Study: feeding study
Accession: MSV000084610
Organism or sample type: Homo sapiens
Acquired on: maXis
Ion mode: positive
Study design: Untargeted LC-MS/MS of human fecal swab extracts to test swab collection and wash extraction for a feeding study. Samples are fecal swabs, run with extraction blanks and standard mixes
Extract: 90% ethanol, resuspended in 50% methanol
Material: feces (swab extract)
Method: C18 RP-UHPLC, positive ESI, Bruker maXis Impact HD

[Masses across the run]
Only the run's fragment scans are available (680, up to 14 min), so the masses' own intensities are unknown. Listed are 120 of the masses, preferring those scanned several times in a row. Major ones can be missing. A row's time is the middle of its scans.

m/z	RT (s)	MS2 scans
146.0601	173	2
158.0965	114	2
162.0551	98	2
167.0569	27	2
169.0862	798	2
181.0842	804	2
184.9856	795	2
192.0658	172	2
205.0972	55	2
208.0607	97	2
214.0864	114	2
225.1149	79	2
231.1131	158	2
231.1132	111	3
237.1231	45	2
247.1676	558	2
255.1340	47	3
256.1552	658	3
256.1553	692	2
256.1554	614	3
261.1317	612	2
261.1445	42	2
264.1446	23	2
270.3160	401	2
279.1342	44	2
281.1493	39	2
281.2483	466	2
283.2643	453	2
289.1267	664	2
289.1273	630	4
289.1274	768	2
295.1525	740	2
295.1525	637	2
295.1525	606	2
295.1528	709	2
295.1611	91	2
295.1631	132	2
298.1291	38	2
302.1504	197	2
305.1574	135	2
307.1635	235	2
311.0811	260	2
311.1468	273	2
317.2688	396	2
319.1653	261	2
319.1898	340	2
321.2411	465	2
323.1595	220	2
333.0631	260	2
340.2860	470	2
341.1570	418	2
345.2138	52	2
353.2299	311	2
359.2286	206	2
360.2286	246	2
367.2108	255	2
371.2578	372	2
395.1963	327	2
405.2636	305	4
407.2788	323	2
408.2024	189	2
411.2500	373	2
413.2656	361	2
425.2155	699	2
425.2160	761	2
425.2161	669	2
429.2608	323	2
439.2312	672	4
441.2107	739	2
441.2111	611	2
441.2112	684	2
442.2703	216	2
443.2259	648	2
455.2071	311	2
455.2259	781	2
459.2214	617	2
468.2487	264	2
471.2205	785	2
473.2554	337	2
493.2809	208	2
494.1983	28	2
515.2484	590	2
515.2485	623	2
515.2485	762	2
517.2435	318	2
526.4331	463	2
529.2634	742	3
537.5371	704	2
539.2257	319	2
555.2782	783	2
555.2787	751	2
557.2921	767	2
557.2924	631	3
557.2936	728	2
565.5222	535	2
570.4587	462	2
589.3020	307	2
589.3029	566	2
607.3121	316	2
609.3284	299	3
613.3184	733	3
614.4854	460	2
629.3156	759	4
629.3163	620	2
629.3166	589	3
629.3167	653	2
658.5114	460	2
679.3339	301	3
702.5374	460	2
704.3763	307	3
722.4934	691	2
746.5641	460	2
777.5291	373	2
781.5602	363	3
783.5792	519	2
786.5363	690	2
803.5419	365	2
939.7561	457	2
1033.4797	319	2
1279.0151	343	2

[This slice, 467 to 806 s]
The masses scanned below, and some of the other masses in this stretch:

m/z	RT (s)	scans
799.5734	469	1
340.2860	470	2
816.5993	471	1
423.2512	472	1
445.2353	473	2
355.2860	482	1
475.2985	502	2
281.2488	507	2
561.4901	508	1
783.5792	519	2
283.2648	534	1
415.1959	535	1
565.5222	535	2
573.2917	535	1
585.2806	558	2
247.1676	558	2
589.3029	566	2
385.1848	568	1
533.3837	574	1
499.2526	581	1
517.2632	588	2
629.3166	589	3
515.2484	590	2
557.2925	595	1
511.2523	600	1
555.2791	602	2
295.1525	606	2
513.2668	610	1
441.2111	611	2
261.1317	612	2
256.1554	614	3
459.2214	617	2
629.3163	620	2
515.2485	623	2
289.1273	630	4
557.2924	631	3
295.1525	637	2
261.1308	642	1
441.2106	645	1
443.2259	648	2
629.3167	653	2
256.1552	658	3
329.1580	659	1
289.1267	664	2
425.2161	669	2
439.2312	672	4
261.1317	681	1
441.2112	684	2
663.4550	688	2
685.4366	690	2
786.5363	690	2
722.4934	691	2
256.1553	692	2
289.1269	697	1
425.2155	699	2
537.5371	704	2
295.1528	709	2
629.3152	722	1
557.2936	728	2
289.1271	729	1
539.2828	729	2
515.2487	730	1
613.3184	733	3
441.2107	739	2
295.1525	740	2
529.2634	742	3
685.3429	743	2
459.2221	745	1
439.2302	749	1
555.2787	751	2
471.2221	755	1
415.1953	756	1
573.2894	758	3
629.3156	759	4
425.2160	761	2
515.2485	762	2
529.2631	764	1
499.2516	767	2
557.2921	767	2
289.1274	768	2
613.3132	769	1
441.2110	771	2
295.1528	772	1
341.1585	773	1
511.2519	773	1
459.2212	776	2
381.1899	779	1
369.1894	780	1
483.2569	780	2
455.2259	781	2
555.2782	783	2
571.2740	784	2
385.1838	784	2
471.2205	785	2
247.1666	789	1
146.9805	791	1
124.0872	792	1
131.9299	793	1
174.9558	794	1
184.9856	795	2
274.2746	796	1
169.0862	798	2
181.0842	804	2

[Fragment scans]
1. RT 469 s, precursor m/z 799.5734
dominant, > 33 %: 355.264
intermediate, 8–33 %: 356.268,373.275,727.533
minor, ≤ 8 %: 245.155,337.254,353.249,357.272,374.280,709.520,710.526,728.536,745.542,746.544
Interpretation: Tentatively CC(CCC(=O)OC1CCC2(C)C(C1)CC(O)C1C2CC(O)C2(C)C(C(C)CCC(=O)O)CCC12)C1CCC2C3C(O)CC4CC(O)CCC4(C)C3CC(O)C12C or a related isomer (C48H78O9, [M+H]+).
Peak assignments: 337.254 C24H33O+; 355.264 C24H35O2+; 373.275 C24H37O3+; 709.520 C48H69O4+; 727.533 C48H71O5+
Candidates for C48H78O9 [M+H]+, with the chance of each: CC(CCC(=O)OC1CCC2(C)C(C1)CC(O)C1C2CC(O)C2(C)C(C(C)CCC(=O)O)CCC12)C1CCC2C3C(O)CC4CC(O)CCC4(C)C3CC(O)C12C (0.22); CC(CCC(=O)OC(=O)CCC(C)C1CCC2C3C(O)CC4CC(O)CCC4(C)C3CC(O)C12C)C1CCC2C3C(O)CC4CC(O)CCC4(C)C3CC(O)C12C (0.22); not listed (0.56)

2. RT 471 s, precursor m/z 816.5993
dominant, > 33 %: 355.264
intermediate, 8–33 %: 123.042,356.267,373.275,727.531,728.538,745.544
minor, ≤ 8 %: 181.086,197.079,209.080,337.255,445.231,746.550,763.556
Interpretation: Comes out with scan 1, and together they fit one molecule, C48H78O9, as [M+H]+ there and [M+NH4]+ here. So this ion is probably C48H82NO9+.
Peak assignments: 181.086 C10H13O3+; 337.255 C24H33O+; 355.264 C24H35O2+; 373.275 C24H37O3+; 727.531 C48H71O5+; 745.544 C48H73O6+; 763.556 C48H75O7+ loss of 2 H2O + NH3
Candidates for C48H78O9 [M+NH4]+, with the chance of each: CC(CCC(=O)OC1CCC2(C)C(C1)CC(O)C1C2CC(O)C2(C)C(C(C)CCC(=O)O)CCC12)C1CCC2C3C(O)CC4CC(O)CCC4(C)C3CC(O)C12C (0.45); CC(CCC(=O)OC(=O)CCC(C)C1CCC2C3C(O)CC4CC(O)CCC4(C)C3CC(O)C12C)C1CCC2C3C(O)CC4CC(O)CCC4(C)C3CC(O)C12C (0.09); CC(CCC(=O)O)C1CCC2C3C(O)CC4CCCC(C5CC(O)CC6CC(O)C7C8CCC(C(C)CCC(=O)O)C8(C)C(O)CC7C65C)C4(C)C3CC(O)C12C (0.06); not listed (0.40)

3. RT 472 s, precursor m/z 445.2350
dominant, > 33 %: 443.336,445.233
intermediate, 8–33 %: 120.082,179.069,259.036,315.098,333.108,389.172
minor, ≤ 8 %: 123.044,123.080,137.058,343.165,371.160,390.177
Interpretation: Likely formula C20H39O7P ([M+Na]+, ion C20H39NaO7P+).

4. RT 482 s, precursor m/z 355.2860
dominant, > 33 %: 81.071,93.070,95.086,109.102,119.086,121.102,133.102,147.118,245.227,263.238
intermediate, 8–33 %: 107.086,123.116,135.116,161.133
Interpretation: Likely formula C21H38O4 ([M+H]+, ion C21H39O4+).
Peak assignments: 81.071 C6H9+; 93.070 C7H9+; 95.086 C7H11+; 107.086 C8H11+; 109.102 C8H13+; 119.086 C9H11+; 121.102 C9H13+; 123.116 C9H15+; 133.102 C10H13+; 135.116 C10H15+; 147.118 C11H15+; 161.133 C12H17+; 245.227 C18H29+; 263.238 C18H31O+ loss of C3H8O3

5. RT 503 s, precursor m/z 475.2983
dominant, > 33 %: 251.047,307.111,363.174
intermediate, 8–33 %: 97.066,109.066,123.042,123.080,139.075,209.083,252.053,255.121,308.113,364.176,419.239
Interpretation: [M+H]+ of C28H43O4P; best candidate, uncertain: bis(2,4-ditert-butylphenyl) hydrogen phosphate, CC(C)(C)c1ccc(OP(=O)(O)Oc2ccc(C(C)(C)C)cc2C(C)(C)C)c(C(C)(C)C)c1.
Peak assignments: 97.066 C6H9O+; 109.066 C7H9O+; 307.111 C16H20O4P+; 363.174 C20H28O4P+
Candidates for C28H43O4P [M+H]+, with the chance of each: bis(2,4-ditert-butylphenyl) hydrogen phosphate, CC(C)(C)c1ccc(OP(=O)(O)Oc2ccc(C(C)(C)C)cc2C(C)(C)C)c(C(C)(C)C)c1 (0.66); not listed (0.34)

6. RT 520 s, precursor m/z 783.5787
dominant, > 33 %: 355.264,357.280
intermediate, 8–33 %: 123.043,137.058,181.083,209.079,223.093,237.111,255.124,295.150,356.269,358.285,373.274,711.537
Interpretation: Tentatively CC(CCC(=O)O)C1CCC2C3C(O)CC4CC(OC(=O)CCC(C)C5CCC6C7C(O)CC8CC(O)CCC8(C)C7CC(O)C56C)CCC4(C)C3CCC12C or a related isomer (C48H78O8, [M+H]+). This scan alone may not settle the call.
Peak assignments: 237.111 C13H17O4+; 255.124 C13H19O5+; 295.150 C23H19+; 355.264 C24H35O2+; 357.280 C24H37O2+; 373.274 C24H37O3+; 711.537 C48H71O4+
Candidates for C48H78O8 [M+H]+, with the chance of each: CC(CCC(=O)O)C1CCC2C3C(O)CC4CC(OC(=O)CCC(C)C5CCC6C7C(O)CC8CC(O)CCC8(C)C7CC(O)C56C)CCC4(C)C3CCC12C (0.31); CC(CCC(=O)OC1CCC2(C)C(C1)CC(O)C1C2CC(O)C2(C)C(C(C)CCC(=O)O)CCC12)C1CCC2C3CCC4CC(O)CCC4(C)C3CC(O)C12C (0.08); CC(CCC(=O)OC1CCC2(C)C(C1)CC(O)C1C2CC(O)C2(C)C(C(C)CCC(=O)O)CCC12)C1CCC2C3C(O)CC4CC(O)CCC4(C)C3CCC12C (0.05); not listed (0.56)

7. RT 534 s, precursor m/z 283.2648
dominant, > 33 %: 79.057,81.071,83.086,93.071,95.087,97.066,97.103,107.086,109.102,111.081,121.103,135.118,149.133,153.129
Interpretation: Likely formula C18H34O2 ([M+H]+, ion C18H35O2+).
Peak assignments: 81.071 C6H9+; 83.086 C6H11+; 93.071 C7H9+; 95.087 C7H11+; 97.066 C6H9O+; 97.103 C7H13+; 107.086 C8H11+; 109.102 C8H13+; 111.081 C7H11O+; 135.118 C10H15+; 149.133 C11H17+; 153.129 C10H17O+

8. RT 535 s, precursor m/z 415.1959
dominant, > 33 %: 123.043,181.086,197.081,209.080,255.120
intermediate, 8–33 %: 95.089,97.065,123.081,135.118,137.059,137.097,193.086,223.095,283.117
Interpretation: Best ion formula, uncertain: C19H28N4NaO5+. This spectrum alone may not be enough to confirm it.
Peak assignments: 97.065 C6H9O+; 135.118 C10H15+; 137.097 C9H13O+; 181.086 C10H13O3+; 193.086 C11H13O3+; 283.117 C13H16N4NaO2+

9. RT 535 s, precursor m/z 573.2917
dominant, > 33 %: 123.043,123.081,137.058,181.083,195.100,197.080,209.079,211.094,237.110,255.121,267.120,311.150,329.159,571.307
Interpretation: Not annotated.

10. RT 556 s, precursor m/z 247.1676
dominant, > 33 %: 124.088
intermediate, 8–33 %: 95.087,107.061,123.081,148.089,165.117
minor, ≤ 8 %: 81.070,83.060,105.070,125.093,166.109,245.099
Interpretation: Best ion formula, uncertain: C12H19N6+.
Peak assignments: 81.070 C6H9+; 83.060 C4H7N2+; 105.070 C8H9+; 107.061 C6H7N2+; 124.088 C6H10N3+; 166.109 C7H12N5+ loss of C5H7N

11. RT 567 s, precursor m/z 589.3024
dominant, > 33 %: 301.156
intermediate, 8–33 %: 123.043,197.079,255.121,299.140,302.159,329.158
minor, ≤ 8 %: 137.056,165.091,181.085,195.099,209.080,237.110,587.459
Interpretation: Likely formula C33H40N4O6 ([M+H]+, ion C33H41N4O6+). This scan alone may not settle the call.
Peak assignments: 165.091 C10H13O2+; 195.099 C6H15N2O5+; 197.079 C5H13N2O6+; 237.110 C8H17N2O6+; 299.140 C17H19N2O3+; 301.156 C17H21N2O3+
Candidates for C33H40N4O6 [M+H]+, with the chance of each: CCC1=C(C)C(=Cc2[nH]c(Cc3[nH]c(C=C4NC(=O)C(CC)=C4C)c(C)c3CCC(=O)O)c(CCC(=O)O)c2C)NC1=O (0.18); CCC1=C(C)C(=Cc2[nH]c(Cc3[nH]c(C=C4NC(=O)C(C)=C4CC)c(C)c3CCC(=O)O)c(CCC(=O)O)c2C)NC1=O (0.14); CCC1=C(C)C(=O)N=C1Cc1[nH]c(Cc2[nH]c(CC3=NC(=O)C(C)=C3CC)c(C)c2CCC(=O)O)c(CCC(=O)O)c1C (0.05); CCC1=C(C)C(=O)NC1=Cc1[nH]c(Cc2[nH]c(CC3=NC(=O)C(C)=C3CC)c(CCC(=O)O)c2C)c(C)c1CCC(=O)O (0.03); not listed (0.60)

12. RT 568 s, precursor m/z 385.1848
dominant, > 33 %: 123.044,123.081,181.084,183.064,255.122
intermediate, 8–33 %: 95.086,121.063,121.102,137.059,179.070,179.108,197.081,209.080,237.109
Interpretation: Ranked ion formulas (unconfirmed): C17H30NaO8+ 0.09. Small ions: 121.102 C9H13+, 95.086 C7H11+.

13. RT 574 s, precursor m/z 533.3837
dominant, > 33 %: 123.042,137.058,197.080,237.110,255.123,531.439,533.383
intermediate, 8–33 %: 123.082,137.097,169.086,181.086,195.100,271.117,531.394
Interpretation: Small ions: 137.097 C9H13O+.

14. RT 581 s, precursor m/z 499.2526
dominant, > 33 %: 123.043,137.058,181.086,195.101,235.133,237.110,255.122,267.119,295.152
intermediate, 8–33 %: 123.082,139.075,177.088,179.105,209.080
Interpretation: Ranked ion formulas (unconfirmed): C23H40NaO10+ 0.15.

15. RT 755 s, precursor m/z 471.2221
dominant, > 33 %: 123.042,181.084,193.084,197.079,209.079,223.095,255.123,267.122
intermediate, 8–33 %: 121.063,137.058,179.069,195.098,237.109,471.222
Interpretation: Unassigned.

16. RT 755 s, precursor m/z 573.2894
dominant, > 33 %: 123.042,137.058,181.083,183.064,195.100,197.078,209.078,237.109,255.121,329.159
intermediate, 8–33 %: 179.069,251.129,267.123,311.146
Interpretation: Ranked ion formulas (unconfirmed): C26H46NaO12+ 0.12.

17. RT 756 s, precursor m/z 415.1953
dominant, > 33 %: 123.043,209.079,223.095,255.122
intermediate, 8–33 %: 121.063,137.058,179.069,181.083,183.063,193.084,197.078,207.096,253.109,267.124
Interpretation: Best ion formula, uncertain: C18H32NaO9+. Another ion of the same compound would help confirm this.
Peak assignments: 121.063 C6H10NaO+; 181.083 C8H14NaO3+; 183.063 C7H12NaO4+; 193.084 C9H14NaO3+; 197.078 C8H14NaO4+; 223.095 C10H16NaO4+

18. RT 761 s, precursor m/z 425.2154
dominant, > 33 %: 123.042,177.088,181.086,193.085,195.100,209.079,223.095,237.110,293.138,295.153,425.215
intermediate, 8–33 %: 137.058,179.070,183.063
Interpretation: Likely formula C20H34O8 ([M+Na]+, ion C20H34NaO8+).
Peak assignments: 177.088 C9H14NaO2+; 179.070 C10H11O3+; 181.086 C10H13O3+; 183.063 C7H12NaO4+; 195.100 C9H16NaO3+; 223.095 C10H16NaO4+; 237.110 C11H18NaO4+; 293.138 C14H22NaO5+; 425.215 C20H34NaO8+ precursor

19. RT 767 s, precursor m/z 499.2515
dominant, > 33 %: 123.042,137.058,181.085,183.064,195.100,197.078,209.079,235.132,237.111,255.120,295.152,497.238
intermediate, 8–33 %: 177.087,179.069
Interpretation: Ranked ion formulas (unconfirmed): C23H40NaO10+ 0.15.

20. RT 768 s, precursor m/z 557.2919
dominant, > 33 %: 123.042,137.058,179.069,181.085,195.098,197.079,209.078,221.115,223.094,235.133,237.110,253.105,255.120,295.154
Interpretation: Ranked ion formulas (unconfirmed): C26H46NaO11+ 0.12.

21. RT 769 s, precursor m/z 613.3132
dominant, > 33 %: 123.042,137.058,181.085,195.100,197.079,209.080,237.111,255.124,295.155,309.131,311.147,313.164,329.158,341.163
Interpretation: Ranked ion formulas (unconfirmed): C36H46NaO7+ 0.08.

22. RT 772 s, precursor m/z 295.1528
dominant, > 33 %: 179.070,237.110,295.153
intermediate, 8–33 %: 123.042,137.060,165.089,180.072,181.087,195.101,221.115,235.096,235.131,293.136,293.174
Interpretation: Best ion formula, uncertain: C14H24NaO5+.
Peak assignments: 165.089 C8H14NaO2+; 179.070 C8H12NaO3+; 181.087 C10H13O3+; 221.115 C11H18NaO3+ loss of C3H6O2; 235.096 C11H16NaO4+ loss of C3H8O; 235.131 C12H20NaO3+ loss of C2H4O2; 237.110 C11H18NaO4+ loss of C3H6O; 295.153 C14H24NaO5+ precursor
Candidates for C14H24O5 [M+Na]+, with the chance of each: 1,2-bis[(4S)-2,2-dimethyl-1,3-dioxolan-4-yl]but-3-en-2-ol, C=CC(O)(CC1COC(C)(C)O1)C1COC(C)(C)O1 (0.16); not listed (0.84)

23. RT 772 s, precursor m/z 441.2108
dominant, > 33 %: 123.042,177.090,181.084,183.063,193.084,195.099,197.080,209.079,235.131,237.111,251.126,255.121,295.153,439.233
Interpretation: Best ion formula, uncertain: C20H34NaO9+. This scan alone may not settle the call.
Peak assignments: 177.090 C9H14NaO2+; 181.084 C8H14NaO3+; 183.063 C7H12NaO4+; 193.084 C9H14NaO3+; 195.099 C9H16NaO3+; 251.126 C12H20NaO4+; 295.153 C14H24NaO5+

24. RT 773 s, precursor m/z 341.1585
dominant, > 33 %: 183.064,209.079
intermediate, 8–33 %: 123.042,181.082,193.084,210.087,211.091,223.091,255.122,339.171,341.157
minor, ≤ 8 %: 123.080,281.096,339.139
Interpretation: Best ion formula, uncertain: C15H26NaO7+. This spectrum alone may not be enough to confirm it.
Peak assignments: 193.084 C9H14NaO3+; 341.157 C15H26NaO7+ precursor

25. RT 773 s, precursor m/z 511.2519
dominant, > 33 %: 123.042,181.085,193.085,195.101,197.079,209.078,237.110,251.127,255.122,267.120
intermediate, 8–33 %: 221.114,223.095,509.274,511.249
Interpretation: Best ion formula, uncertain: C22H35N6O8+. This spectrum alone may not be enough to confirm it.
Peak assignments: 181.085 C10H13O3+; 195.101 C11H15O3+; 511.249 C22H35N6O8+ precursor
Candidates for C22H34N6O8 [M+H]+, with the chance of each: CC(NC(=O)C1CCCN1C(=O)CNC(=O)C1CC(O)CN1C(=O)C1CCCN1C(=O)CN)C(=O)O (0.45); not listed (0.55)

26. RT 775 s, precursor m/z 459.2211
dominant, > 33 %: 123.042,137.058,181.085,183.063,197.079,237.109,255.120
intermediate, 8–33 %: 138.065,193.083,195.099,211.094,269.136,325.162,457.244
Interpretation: Ranked ion formulas (unconfirmed): C20H36NaO10+ 0.14.

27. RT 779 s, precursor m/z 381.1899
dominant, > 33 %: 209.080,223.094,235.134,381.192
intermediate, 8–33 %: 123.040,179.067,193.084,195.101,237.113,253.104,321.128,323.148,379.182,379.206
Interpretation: Likely formula C18H30O7 ([M+Na]+, ion C18H30NaO7+). This scan alone may not settle the call.
Peak assignments: 179.067 C8H12NaO3+; 193.084 C9H14NaO3+; 195.101 C11H15O3+; 223.094 C10H16NaO4+; 235.134 C14H19O3+; 237.113 C13H17O4+; 253.104 C11H18NaO5+; 381.192 C18H30NaO7+ precursor

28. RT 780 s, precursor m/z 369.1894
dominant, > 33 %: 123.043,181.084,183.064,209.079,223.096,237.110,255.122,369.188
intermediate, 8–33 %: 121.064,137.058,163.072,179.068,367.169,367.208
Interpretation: Likely formula C17H30O7 ([M+Na]+, ion C17H30NaO7+).
Peak assignments: 121.064 C8H9O+; 163.072 C8H12NaO2+; 179.068 C8H12NaO3+; 181.084 C8H14NaO3+; 223.096 C10H16NaO4+; 237.110 C11H18NaO4+; 369.188 C17H30NaO7+ precursor

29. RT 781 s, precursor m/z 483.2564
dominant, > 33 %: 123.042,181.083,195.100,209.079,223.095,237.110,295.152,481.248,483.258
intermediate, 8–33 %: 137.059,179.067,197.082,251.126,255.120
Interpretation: Ranked ion formulas (unconfirmed): C23H40NaO9+ 0.12.

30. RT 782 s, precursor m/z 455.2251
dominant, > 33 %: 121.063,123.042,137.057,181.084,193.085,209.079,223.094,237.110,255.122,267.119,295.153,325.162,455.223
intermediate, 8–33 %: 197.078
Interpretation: Likely formula C21H36O9 ([M+Na]+, ion C21H36NaO9+). This scan alone may not settle the call.
Peak assignments: 121.063 C6H10NaO+; 181.084 C8H14NaO3+; 197.078 C8H14NaO4+; 223.094 C10H16NaO4+; 237.110 C11H18NaO4+; 267.119 C12H20NaO5+; 325.162 C15H26NaO6+; 455.223 C21H36NaO9+ precursor

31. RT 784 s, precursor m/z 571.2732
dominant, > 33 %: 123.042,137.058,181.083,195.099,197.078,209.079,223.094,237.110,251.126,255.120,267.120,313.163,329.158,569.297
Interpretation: Ranked ion formulas (unconfirmed): C26H44NaO12+ 0.11.

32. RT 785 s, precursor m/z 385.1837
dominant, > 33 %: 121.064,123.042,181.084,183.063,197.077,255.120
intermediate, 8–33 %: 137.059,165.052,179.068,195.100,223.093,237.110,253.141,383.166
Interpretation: Best ion formula, uncertain: C17H30NaO8+.
Peak assignments: 165.052 C7H10NaO3+; 179.068 C8H12NaO3+; 181.084 C8H14NaO3+; 183.063 C7H12NaO4+; 195.100 C9H16NaO3+; 223.093 C10H16NaO4+; 237.110 C11H18NaO4+; 253.141 C12H22NaO4+; 255.120 C11H20NaO5+

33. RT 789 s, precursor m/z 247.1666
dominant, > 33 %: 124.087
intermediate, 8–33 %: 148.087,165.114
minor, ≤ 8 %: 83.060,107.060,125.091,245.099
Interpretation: Best ion formula, uncertain: C12H19N6+.
Peak assignments: 107.060 C6H7N2+; 124.087 C6H10N3+; 148.087 C8H10N3+ loss of C4H9N3; 165.114 C8H13N4+ loss of C4H6N2

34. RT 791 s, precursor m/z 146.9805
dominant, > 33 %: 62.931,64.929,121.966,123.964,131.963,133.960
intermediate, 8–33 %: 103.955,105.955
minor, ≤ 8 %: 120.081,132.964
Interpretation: Reads as inorganic or metal-containing ion.

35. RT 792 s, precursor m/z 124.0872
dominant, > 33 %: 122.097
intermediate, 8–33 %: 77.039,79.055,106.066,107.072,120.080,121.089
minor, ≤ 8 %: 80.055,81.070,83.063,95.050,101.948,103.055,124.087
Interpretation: Best ion formula, uncertain: C6H10N3+. This scan alone may not settle the call. Much of the strong signal is not assigned to this ion.

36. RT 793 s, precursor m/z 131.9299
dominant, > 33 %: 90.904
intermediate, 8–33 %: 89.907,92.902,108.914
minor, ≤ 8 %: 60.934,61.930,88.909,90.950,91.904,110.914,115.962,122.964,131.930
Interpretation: Reads as inorganic or metal-containing ion.

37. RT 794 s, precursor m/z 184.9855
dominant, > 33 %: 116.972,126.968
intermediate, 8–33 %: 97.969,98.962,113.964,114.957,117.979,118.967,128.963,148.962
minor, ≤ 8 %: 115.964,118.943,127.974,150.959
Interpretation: Reads as inorganic or metal-containing ion.

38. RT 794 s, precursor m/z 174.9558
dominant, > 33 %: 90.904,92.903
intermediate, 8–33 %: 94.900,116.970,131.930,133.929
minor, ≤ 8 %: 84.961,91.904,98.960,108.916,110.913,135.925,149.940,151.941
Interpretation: Reads as inorganic or metal-containing ion.

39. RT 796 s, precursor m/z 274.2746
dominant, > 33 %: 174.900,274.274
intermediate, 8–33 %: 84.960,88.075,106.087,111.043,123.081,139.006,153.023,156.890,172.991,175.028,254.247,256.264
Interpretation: Best ion formula, uncertain: C16H36NO2+.

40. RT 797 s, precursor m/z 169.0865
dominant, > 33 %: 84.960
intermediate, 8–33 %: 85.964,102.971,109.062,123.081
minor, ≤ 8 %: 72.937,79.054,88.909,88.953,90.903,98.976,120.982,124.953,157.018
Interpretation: Best ion formula, uncertain: C9H13O3+. This spectrum alone may not be enough to confirm it. Much of the strong signal is not assigned to this ion.

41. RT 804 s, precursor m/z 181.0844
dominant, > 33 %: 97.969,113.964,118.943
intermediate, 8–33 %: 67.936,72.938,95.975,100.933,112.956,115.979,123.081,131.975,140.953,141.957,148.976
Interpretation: Reads as inorganic or metal-containing ion.

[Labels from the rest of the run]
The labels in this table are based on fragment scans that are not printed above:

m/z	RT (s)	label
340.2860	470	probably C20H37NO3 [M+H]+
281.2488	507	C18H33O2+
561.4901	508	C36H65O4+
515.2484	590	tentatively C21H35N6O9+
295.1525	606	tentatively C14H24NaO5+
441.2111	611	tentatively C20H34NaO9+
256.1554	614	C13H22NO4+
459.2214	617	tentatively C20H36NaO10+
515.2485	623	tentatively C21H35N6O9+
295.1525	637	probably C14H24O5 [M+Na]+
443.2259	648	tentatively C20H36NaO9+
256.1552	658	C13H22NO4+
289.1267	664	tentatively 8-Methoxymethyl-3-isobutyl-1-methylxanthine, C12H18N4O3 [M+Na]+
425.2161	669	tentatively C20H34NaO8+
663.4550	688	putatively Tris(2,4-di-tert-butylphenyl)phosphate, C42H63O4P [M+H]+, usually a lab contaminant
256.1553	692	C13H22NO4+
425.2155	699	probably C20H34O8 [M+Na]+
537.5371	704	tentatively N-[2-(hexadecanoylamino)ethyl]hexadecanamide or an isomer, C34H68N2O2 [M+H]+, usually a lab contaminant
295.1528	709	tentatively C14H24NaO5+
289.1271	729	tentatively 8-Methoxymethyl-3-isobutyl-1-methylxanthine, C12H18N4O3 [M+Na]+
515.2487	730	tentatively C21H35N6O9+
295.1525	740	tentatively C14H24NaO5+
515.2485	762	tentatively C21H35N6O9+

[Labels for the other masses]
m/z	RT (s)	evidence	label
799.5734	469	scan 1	tentatively CC(CCC(=O)OC1CCC2(C)C(C1)CC(O)C1C2CC(O)C2(C)C(C(C)CCC(=O)O)CCC12)C1CCC2C3C(O)CC4CC(O)CCC4(C)C3CC(O)C12C or an isomer, C48H78O9 [M+H]+
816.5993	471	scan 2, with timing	probably [M+NH4]+ of the molecule that gives 799.5734 (C48H78O9)
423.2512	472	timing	probably [M+H]+ of the molecule that gives 445.2353 (C20H39O7P)
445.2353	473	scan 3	probably C20H39O7P [M+Na]+
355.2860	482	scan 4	probably C21H38O4 [M+H]+
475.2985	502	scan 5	tentatively bis(2,4-ditert-butylphenyl) hydrogen phosphate, C28H43O4P [M+H]+, usually a lab contaminant
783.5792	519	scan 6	tentatively CC(CCC(=O)O)C1CCC2C3C(O)CC4CC(OC(=O)CCC(C)C5CCC6C7C(O)CC8CC(O)CCC8(C)C7CC(O)C56C)CCC4(C)C3CCC12C or an isomer, C48H78O8 [M+H]+
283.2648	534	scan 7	probably C18H34O2 [M+H]+
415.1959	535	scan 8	tentatively C19H28N4NaO5+
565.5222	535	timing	probably [2M+H]+ of the molecule that gives 283.2648 (C18H34O2)
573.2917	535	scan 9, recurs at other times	unknown (perhaps background, or a peak's tail)
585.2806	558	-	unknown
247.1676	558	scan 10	tentatively C12H19N6+
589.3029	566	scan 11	probably C33H40N4O6 [M+H]+
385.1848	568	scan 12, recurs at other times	unknown (perhaps background, or a peak's tail)
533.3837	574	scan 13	unknown
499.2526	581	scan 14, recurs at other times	unknown (perhaps background, or a peak's tail)
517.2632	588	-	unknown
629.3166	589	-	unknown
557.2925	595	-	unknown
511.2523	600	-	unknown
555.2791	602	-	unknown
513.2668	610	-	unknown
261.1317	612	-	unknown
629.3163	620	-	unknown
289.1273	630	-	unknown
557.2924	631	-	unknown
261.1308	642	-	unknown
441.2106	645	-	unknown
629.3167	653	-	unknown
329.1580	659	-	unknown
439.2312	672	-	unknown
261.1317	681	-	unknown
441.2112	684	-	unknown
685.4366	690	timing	probably [M+Na]+ of the molecule that gives 663.4550 (putatively Tris(2,4-di-tert-butylphenyl)phosphate), usually a lab contaminant
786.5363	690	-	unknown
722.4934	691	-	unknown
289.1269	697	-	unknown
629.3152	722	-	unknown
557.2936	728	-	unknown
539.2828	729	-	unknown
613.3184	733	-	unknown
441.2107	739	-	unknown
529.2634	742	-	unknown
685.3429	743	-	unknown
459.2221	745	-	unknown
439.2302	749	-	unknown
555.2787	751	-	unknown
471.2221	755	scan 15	unknown
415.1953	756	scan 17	tentatively C18H32NaO9+
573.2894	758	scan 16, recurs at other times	unknown (perhaps background, or a peak's tail)
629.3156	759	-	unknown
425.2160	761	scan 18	probably C20H34O8 [M+Na]+
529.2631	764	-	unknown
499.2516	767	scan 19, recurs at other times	unknown (perhaps background, or a peak's tail)
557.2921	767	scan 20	unknown
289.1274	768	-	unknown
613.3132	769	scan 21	unknown
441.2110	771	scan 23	tentatively C20H34NaO9+
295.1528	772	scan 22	tentatively C14H24NaO5+
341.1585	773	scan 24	tentatively C15H26NaO7+
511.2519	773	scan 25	tentatively C22H35N6O8+
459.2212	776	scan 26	unknown
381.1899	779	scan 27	probably C18H30O7 [M+Na]+
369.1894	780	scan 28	probably C17H30O7 [M+Na]+
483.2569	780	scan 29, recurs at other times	unknown (perhaps background, or a peak's tail)
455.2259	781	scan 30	probably C21H36O9 [M+Na]+
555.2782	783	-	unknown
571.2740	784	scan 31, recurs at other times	unknown (perhaps background, or a peak's tail)
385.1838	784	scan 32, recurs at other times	tentatively C17H30NaO8+ (perhaps background, or a peak's tail)
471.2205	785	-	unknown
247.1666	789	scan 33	tentatively C12H19N6+
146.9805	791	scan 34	probably an inorganic or metal-containing ion
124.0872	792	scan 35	tentatively C6H10N3+ (the spectrum may be mixed)
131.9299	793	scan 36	probably an inorganic or metal-containing ion
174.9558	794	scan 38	probably an inorganic or metal-containing ion
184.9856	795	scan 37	probably an inorganic or metal-containing ion
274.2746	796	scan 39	tentatively C16H36NO2+
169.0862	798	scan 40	tentatively C9H13O3+ (the spectrum may be mixed)
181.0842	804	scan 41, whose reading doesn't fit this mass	unknown

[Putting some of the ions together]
- At 469 s, 2 masses probably come from one molecule, tentatively CC(CCC(=O)OC1CCC2(C)C(C1)CC(O)C1C2CC(O)C2(C)C(C(C)CCC(=O)O)CCC12)C1CCC2C3C(O)CC4CC(O)CCC4(C)C3CC(O)C12C or an isomer (C48H78O9): 799.5734 [M+H]+ and 816.5993 [M+NH4]+.
- At 473 s, 2 masses probably come from one molecule, C20H39O7P: 445.2353 [M+Na]+ and 423.2512 [M+H]+.
- At 534 s, 2 masses probably come from one molecule, C18H34O2: 283.2648 [M+H]+ and 565.5222 [2M+H]+.
- At 688 s, 2 masses probably come from one molecule, putatively Tris(2,4-di-tert-butylphenyl)phosphate (C42H63O4P), usually a lab contaminant: 663.4550 [M+H]+ and 685.4366 [M+Na]+.